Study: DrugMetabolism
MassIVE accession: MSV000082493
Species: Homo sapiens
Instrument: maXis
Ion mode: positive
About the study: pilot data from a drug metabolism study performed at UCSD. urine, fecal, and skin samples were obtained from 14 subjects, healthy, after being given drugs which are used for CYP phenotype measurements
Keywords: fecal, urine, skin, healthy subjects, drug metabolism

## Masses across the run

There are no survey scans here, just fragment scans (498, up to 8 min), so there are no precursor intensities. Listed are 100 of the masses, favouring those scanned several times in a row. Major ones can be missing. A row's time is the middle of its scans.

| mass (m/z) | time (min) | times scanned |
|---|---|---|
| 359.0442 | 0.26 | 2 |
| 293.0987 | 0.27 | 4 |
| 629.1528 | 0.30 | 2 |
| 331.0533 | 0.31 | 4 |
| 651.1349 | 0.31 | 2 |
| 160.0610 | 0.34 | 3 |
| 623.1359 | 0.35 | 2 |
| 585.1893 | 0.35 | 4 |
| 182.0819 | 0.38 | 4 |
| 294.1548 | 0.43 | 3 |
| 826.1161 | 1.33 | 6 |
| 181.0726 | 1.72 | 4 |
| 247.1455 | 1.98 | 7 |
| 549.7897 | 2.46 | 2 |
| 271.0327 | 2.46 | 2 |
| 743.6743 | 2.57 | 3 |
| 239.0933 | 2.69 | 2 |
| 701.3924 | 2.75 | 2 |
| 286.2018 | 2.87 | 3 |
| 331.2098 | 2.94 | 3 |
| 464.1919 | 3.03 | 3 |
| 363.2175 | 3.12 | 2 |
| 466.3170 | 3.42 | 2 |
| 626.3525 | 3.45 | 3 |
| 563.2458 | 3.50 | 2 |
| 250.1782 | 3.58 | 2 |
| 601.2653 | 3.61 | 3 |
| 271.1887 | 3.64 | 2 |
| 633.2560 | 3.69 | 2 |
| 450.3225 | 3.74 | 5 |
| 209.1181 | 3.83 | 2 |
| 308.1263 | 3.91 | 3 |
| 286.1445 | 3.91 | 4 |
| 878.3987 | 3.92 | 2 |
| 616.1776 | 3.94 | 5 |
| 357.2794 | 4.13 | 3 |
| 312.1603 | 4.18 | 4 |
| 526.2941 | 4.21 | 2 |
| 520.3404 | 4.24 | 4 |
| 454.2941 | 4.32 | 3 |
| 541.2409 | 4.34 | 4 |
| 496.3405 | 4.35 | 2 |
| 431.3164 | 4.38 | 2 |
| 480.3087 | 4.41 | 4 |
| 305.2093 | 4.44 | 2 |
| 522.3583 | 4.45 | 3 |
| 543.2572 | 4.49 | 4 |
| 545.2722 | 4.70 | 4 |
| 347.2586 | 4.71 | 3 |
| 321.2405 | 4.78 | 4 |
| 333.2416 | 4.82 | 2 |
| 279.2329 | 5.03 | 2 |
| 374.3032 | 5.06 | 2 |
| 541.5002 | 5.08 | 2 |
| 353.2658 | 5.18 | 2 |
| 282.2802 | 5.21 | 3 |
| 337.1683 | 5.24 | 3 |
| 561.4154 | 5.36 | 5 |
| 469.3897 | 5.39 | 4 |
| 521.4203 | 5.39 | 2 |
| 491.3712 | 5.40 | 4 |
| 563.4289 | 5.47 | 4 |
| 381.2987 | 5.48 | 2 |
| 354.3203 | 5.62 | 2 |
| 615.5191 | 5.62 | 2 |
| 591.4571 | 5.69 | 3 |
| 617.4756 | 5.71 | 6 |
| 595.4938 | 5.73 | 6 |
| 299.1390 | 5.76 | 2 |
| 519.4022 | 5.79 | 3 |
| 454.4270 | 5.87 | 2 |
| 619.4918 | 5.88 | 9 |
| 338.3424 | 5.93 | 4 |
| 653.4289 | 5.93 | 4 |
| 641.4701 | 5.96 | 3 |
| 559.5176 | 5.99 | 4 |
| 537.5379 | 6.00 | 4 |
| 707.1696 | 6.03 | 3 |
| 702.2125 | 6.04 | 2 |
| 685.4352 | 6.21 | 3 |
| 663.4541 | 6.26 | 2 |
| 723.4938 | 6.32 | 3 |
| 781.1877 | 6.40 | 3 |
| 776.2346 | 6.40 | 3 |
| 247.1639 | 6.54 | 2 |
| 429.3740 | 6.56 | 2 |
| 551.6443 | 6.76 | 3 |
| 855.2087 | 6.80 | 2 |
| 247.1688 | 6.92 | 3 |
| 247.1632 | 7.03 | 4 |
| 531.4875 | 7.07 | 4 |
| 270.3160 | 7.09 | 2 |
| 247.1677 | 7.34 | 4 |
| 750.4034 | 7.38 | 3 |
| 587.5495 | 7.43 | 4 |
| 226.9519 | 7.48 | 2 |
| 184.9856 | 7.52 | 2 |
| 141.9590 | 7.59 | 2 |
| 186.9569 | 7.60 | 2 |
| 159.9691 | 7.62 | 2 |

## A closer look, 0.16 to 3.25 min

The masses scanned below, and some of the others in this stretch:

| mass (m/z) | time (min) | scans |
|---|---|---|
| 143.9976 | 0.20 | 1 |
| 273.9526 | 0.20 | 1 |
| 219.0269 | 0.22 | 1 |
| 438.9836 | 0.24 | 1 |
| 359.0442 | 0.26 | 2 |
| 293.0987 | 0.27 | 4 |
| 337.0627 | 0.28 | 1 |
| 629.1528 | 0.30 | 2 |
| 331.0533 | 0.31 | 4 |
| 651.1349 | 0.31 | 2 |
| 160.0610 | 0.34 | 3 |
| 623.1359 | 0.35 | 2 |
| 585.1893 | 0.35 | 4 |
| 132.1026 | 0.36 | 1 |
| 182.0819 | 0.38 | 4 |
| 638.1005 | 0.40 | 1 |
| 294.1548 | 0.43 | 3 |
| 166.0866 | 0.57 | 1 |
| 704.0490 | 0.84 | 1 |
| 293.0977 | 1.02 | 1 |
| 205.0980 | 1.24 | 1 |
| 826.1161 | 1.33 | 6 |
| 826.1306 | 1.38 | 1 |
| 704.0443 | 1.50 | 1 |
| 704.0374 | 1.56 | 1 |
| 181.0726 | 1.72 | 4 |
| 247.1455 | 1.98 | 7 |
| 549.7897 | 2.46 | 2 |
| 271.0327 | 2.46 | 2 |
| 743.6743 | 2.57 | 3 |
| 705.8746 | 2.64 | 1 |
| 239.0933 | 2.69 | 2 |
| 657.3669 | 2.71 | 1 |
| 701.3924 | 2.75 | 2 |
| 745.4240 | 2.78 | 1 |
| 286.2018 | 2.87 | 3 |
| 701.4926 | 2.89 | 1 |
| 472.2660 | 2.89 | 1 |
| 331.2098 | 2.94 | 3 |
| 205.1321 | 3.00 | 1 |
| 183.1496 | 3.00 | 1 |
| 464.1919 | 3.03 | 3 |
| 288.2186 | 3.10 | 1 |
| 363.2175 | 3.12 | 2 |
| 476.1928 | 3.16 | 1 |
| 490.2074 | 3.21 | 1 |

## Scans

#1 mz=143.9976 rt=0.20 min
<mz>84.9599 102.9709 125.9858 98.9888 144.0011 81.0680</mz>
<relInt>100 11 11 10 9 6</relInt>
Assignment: Likely inorganic or metal-containing ion. Confidence 0.80.

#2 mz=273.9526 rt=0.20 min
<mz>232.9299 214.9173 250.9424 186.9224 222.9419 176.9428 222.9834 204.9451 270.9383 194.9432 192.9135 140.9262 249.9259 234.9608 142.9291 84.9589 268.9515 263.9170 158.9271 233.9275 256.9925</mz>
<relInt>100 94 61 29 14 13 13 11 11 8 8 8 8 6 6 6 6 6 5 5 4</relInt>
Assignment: Likely inorganic or metal-containing ion. Confidence 0.80.

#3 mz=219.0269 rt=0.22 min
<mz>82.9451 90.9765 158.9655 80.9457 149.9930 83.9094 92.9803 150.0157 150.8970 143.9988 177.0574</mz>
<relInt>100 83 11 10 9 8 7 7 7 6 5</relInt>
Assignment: Likely inorganic or metal-containing ion. This scan alone may not settle the call. Confidence 0.78.

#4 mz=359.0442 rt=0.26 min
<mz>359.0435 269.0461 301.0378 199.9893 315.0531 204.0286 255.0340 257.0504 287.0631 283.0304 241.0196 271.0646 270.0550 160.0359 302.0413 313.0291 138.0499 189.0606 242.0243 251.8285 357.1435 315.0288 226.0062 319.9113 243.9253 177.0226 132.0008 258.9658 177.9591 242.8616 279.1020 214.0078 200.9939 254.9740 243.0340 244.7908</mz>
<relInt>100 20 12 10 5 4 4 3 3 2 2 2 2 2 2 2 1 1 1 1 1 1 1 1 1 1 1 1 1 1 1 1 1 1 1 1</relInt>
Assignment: Tentative composition C10H8N8NaO6+. This ion alone may not settle the call. Confidence 0.54.
Peaks:
  359.0435 C10H8N8NaO6+ precursor
  315.0531 C9H8N8NaO4+
  301.0378 C8H6N8NaO4+

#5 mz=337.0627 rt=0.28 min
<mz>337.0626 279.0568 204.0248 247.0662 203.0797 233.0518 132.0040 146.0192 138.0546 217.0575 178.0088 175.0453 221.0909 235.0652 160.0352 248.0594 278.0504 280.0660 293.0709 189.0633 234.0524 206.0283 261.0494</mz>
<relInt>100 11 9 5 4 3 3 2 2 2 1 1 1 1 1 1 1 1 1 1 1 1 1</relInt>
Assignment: Tentative composition C10H9N8O6+. This scan alone may not settle the call. Confidence 0.89.
Peaks:
  337.0626 C10H9N8O6+ precursor
  293.0709 C9H9N8O4+
  279.0568 C8H7N8O4+
  261.0494 C8H5N8O3+
  247.0662 C8H7N8O2+

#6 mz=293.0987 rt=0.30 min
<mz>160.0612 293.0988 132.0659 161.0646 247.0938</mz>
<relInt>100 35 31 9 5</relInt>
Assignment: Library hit: EDTA; C10H16N2O8; [M+H]+; O=C(O)CN(CCN(CC(=O)O)CC(=O)O)CC(=O)O. (Carboxylic acids and derivatives).
Peaks:
  293.0988 C10H17N2O8+ precursor
  247.0938 C9H15N2O6+
  160.0612 C6H10NO4+ (*CCN(CC(=O)O)CC(=O)O)
  132.0659 C5H10NO3+

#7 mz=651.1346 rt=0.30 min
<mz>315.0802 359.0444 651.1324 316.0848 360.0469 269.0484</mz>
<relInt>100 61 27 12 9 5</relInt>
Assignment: Candidate ion formulas, none certain: C30H28NaO15+, score 0.12.

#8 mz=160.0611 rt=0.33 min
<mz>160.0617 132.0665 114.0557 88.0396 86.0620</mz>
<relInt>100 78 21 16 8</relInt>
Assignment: Candidate ion formulas, none certain: C6H10NO4+, score 0.81. Top candidate: [M+H]+ of C6H9NO4. Under C6H10NO4+: fragment formulas: 132.0665 C5H10NO3+, 114.0557 C5H8NO2+, 88.0396 C3H6NO2+. Neutral losses: CO to 132.0665, CH2O2 to 114.0557.

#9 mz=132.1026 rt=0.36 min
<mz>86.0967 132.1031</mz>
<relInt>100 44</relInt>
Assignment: [M+H]+ of C6H13NO2; a weak lead is Leucine, CC(C)CC(N)C(=O)O or something close to it. Confidence 0.61. Class: Carboxylic acids and derivatives.
Peaks:
  86.0967 C5H12N+

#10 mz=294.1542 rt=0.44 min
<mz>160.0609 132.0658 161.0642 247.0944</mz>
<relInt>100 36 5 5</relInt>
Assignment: Likely formula C12H23NO7 ([M+H]+, ion C12H24NO7+). Confidence 0.77. Class: Carboxylic acids and derivatives.
Peaks:
  160.0609 C6H10NO4+
  132.0658 C5H10NO3+

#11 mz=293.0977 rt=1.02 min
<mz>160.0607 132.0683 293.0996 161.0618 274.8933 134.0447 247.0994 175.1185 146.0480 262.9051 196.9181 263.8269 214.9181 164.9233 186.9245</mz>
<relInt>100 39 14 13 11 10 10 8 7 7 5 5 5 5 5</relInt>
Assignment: [M+H]+ of C10H16N2O8; best candidate, uncertain: EDTA, O=C(O)CN(CCN(CC(=O)O)CC(=O)O)CC(=O)O. Confidence 0.61. Class: Carboxylic acids and derivatives.
Peaks:
  293.0996 C10H17N2O8+ precursor
  160.0607 C6H10NO4+
  134.0447 C4H8NO4+
Candidates for C10H16N2O8 [M+H]+, with the chance of each:
  EDTA, O=C(O)CN(CCN(CC(=O)O)CC(=O)O)CC(=O)O, p=0.61
  O=CC(O)N(CCN(CC(=O)O)CC(=O)O)CC(=O)O, p=0.06
  CC(=O)ON(CCN(CC(=O)O)CC(=O)O)CC(=O)O, p=0.03
  O=COCN(CCN(CC(=O)O)CC(=O)O)COC=O, p=0.03
  not listed, p=0.27

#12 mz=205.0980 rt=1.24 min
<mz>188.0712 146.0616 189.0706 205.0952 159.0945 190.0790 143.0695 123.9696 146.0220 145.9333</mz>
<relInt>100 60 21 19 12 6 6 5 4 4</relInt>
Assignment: Likely formula C11H12N2O2 ([M+H]+, ion C11H13N2O2+). This scan alone may not settle the call. Confidence 0.89.
Peaks:
  205.0952 C11H13N2O2+ precursor
  188.0712 C11H10NO2+
Candidates for C11H12N2O2 [M+H]+, with the chance of each:
  Tryptophan, NC(Cc1c[nH]c2ccccc12)C(=O)O, p=0.33
  2-(1H-indol-3-ylmethylamino)acetic acid, O=C(O)CNCc1c[nH]c2ccccc12, p=0.16
  not listed, p=0.51

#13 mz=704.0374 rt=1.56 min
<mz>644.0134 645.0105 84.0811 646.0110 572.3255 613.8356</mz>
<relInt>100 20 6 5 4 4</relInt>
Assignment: Neutral losses: C2H4O2 to 644.0134. Small ions: 84.0811 C5H10N+.

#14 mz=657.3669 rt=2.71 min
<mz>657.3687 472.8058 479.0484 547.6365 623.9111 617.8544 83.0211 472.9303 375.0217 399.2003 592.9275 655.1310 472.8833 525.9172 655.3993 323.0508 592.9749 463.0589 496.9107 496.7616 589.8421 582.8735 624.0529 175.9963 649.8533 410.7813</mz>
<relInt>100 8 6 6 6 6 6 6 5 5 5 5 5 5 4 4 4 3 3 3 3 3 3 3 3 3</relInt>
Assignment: Tentative composition C28H58NaO15+. This ion alone may not settle the call.

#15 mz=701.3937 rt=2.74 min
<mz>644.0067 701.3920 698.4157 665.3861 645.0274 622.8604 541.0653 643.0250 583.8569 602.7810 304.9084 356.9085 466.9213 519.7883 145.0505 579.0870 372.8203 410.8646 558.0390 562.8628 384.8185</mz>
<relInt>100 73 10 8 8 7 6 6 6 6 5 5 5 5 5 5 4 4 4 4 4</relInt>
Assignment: Tentative composition C30H62NaO16+. This ion alone may not settle the call. Much of the strong signal is not assigned to this ion.

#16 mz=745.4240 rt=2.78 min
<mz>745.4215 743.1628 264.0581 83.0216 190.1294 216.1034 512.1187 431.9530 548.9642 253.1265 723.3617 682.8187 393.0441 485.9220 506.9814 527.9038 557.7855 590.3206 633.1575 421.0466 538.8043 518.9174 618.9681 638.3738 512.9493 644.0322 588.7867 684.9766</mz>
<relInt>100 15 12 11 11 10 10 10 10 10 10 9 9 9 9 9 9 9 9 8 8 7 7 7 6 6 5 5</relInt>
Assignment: Tentative composition C32H66NaO17+. This ion alone may not settle the call.

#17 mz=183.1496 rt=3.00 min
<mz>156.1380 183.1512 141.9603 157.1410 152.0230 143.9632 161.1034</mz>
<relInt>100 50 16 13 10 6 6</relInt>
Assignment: Likely formula C10H18N2O ([M+H]+, ion C10H19N2O+). This scan alone may not settle the call. Confidence 0.91.
Peaks:
  156.1380 C9H18NO+

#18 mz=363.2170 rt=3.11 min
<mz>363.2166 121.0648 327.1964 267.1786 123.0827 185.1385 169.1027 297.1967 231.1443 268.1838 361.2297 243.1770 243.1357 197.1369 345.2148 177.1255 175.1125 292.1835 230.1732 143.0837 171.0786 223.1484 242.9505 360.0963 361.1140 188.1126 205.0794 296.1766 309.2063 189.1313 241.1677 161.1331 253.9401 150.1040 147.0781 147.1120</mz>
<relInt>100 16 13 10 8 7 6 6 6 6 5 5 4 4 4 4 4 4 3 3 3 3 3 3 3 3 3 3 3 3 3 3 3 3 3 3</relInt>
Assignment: Tentative composition C21H31O5+.

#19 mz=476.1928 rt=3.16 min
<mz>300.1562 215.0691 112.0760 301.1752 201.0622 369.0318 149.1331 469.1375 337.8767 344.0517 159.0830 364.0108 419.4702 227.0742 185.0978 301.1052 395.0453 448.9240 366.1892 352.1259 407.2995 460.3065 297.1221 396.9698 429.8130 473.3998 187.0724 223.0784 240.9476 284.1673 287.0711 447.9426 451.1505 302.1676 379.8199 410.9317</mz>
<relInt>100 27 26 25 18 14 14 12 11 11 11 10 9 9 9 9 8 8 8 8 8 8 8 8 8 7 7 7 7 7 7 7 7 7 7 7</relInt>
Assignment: Tentative composition C24H30NO9+. This scan alone may not settle the call. Confidence 0.71.
Peaks:
  301.1052 C17H17O5+
  300.1562 C18H22NO3+
  227.0742 C7H15O8+
  223.0784 C8H15O7+
  215.0691 C13H11O3+
  149.1331 C11H17+
  112.0760 C6H10NO+

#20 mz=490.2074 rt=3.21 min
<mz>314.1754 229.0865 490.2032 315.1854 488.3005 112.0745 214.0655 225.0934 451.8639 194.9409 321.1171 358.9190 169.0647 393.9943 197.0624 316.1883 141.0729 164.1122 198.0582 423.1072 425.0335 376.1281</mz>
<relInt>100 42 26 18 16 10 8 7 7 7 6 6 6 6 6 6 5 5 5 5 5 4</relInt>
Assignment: Likely formula C25H31NO9 ([M+H]+, ion C25H32NO9+). Confidence 0.81. Class: Organooxygen compounds. This scan alone may not settle the call.
Peaks:
  490.2032 C25H32NO9+ precursor
  321.1171 C13H21O9+
  314.1754 C19H24NO3+
  229.0865 C14H13O3+
  198.0582 C5H12NO7+
  169.0647 C12H9O+
  112.0745 C6H10NO+
Candidates for C25H31NO9 [M+H]+, with the chance of each:
  COc1cc(C=CC=CC=CC(=O)N2CCCCC2)ccc1OC1OC(C(=O)O)C(O)C(O)C1O (in silico), p=0.10
  not listed, p=0.90

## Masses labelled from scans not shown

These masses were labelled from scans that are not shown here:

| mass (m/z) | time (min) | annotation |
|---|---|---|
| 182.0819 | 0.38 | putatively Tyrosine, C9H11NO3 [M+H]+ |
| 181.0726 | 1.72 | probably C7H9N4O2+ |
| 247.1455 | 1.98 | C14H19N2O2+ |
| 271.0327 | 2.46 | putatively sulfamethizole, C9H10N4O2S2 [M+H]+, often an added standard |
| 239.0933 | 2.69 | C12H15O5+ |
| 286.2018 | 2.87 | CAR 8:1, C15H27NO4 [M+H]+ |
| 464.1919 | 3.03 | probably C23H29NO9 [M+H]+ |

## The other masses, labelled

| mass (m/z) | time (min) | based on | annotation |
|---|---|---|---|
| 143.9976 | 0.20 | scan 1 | probably an inorganic or metal-containing ion |
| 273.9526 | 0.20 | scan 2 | probably an inorganic or metal-containing ion |
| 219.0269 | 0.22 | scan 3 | probably an inorganic or metal-containing ion |
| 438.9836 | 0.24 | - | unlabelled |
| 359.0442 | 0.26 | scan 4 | tentatively C10H8N8NaO6+ |
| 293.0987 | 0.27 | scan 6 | putatively EDTA, C10H16N2O8 [M+H]+, usually a lab contaminant |
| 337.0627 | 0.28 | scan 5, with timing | tentatively C10H9N8O6+, though it may just be [M+2Na-H]+ of the molecule that gives 293.0987 (putatively EDTA), usually a lab contaminant |
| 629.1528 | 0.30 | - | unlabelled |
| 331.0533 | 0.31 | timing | probably [M+K]+ of the molecule that gives 293.0987 (putatively EDTA), usually a lab contaminant |
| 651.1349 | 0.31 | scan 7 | unlabelled |
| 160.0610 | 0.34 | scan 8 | unlabelled |
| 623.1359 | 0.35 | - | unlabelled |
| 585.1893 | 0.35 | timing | probably [2M+H]+ of the molecule that gives 293.0987 (putatively EDTA), usually a lab contaminant |
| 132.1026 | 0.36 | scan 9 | tentatively Leucine or an isomer, C6H13NO2 [M+H]+ |
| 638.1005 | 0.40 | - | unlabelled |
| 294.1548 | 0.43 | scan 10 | probably C12H23NO7 [M+H]+ |
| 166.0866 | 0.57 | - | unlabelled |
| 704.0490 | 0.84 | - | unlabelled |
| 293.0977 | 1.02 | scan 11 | tentatively EDTA, C10H16N2O8 [M+H]+, usually a lab contaminant |
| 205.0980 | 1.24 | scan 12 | probably C11H12N2O2 [M+H]+ |
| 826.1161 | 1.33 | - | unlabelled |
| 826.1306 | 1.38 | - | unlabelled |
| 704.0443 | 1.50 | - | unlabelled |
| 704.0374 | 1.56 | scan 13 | unlabelled |
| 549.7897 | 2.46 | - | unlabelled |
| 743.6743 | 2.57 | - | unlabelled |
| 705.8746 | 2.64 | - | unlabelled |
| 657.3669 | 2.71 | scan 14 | tentatively C28H58NaO15+ |
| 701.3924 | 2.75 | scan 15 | tentatively C30H62NaO16+ (the spectrum may be mixed) |
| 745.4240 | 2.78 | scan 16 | tentatively C32H66NaO17+ |
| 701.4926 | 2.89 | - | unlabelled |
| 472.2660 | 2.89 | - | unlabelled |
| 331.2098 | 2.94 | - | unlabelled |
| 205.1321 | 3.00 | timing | probably [M+Na]+ of the molecule that gives 183.1496 (C10H18N2O) |
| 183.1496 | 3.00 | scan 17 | probably C10H18N2O [M+H]+ |
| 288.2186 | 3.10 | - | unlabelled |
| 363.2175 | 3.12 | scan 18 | tentatively C21H31O5+ |
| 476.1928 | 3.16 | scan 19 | tentatively C24H30NO9+ |
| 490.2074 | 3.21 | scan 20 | probably C25H31NO9 [M+H]+ |

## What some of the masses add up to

- At 0.27 min, 3 masses probably come from one molecule, putatively EDTA (C10H16N2O8), usually a lab contaminant: 293.0987 [M+H]+, 331.0533 [M+K]+ and 585.1893 [2M+H]+.
- At 3.00 min, 2 masses probably come from one molecule, C10H18N2O: 183.1496 [M+H]+ and 205.1321 [M+Na]+.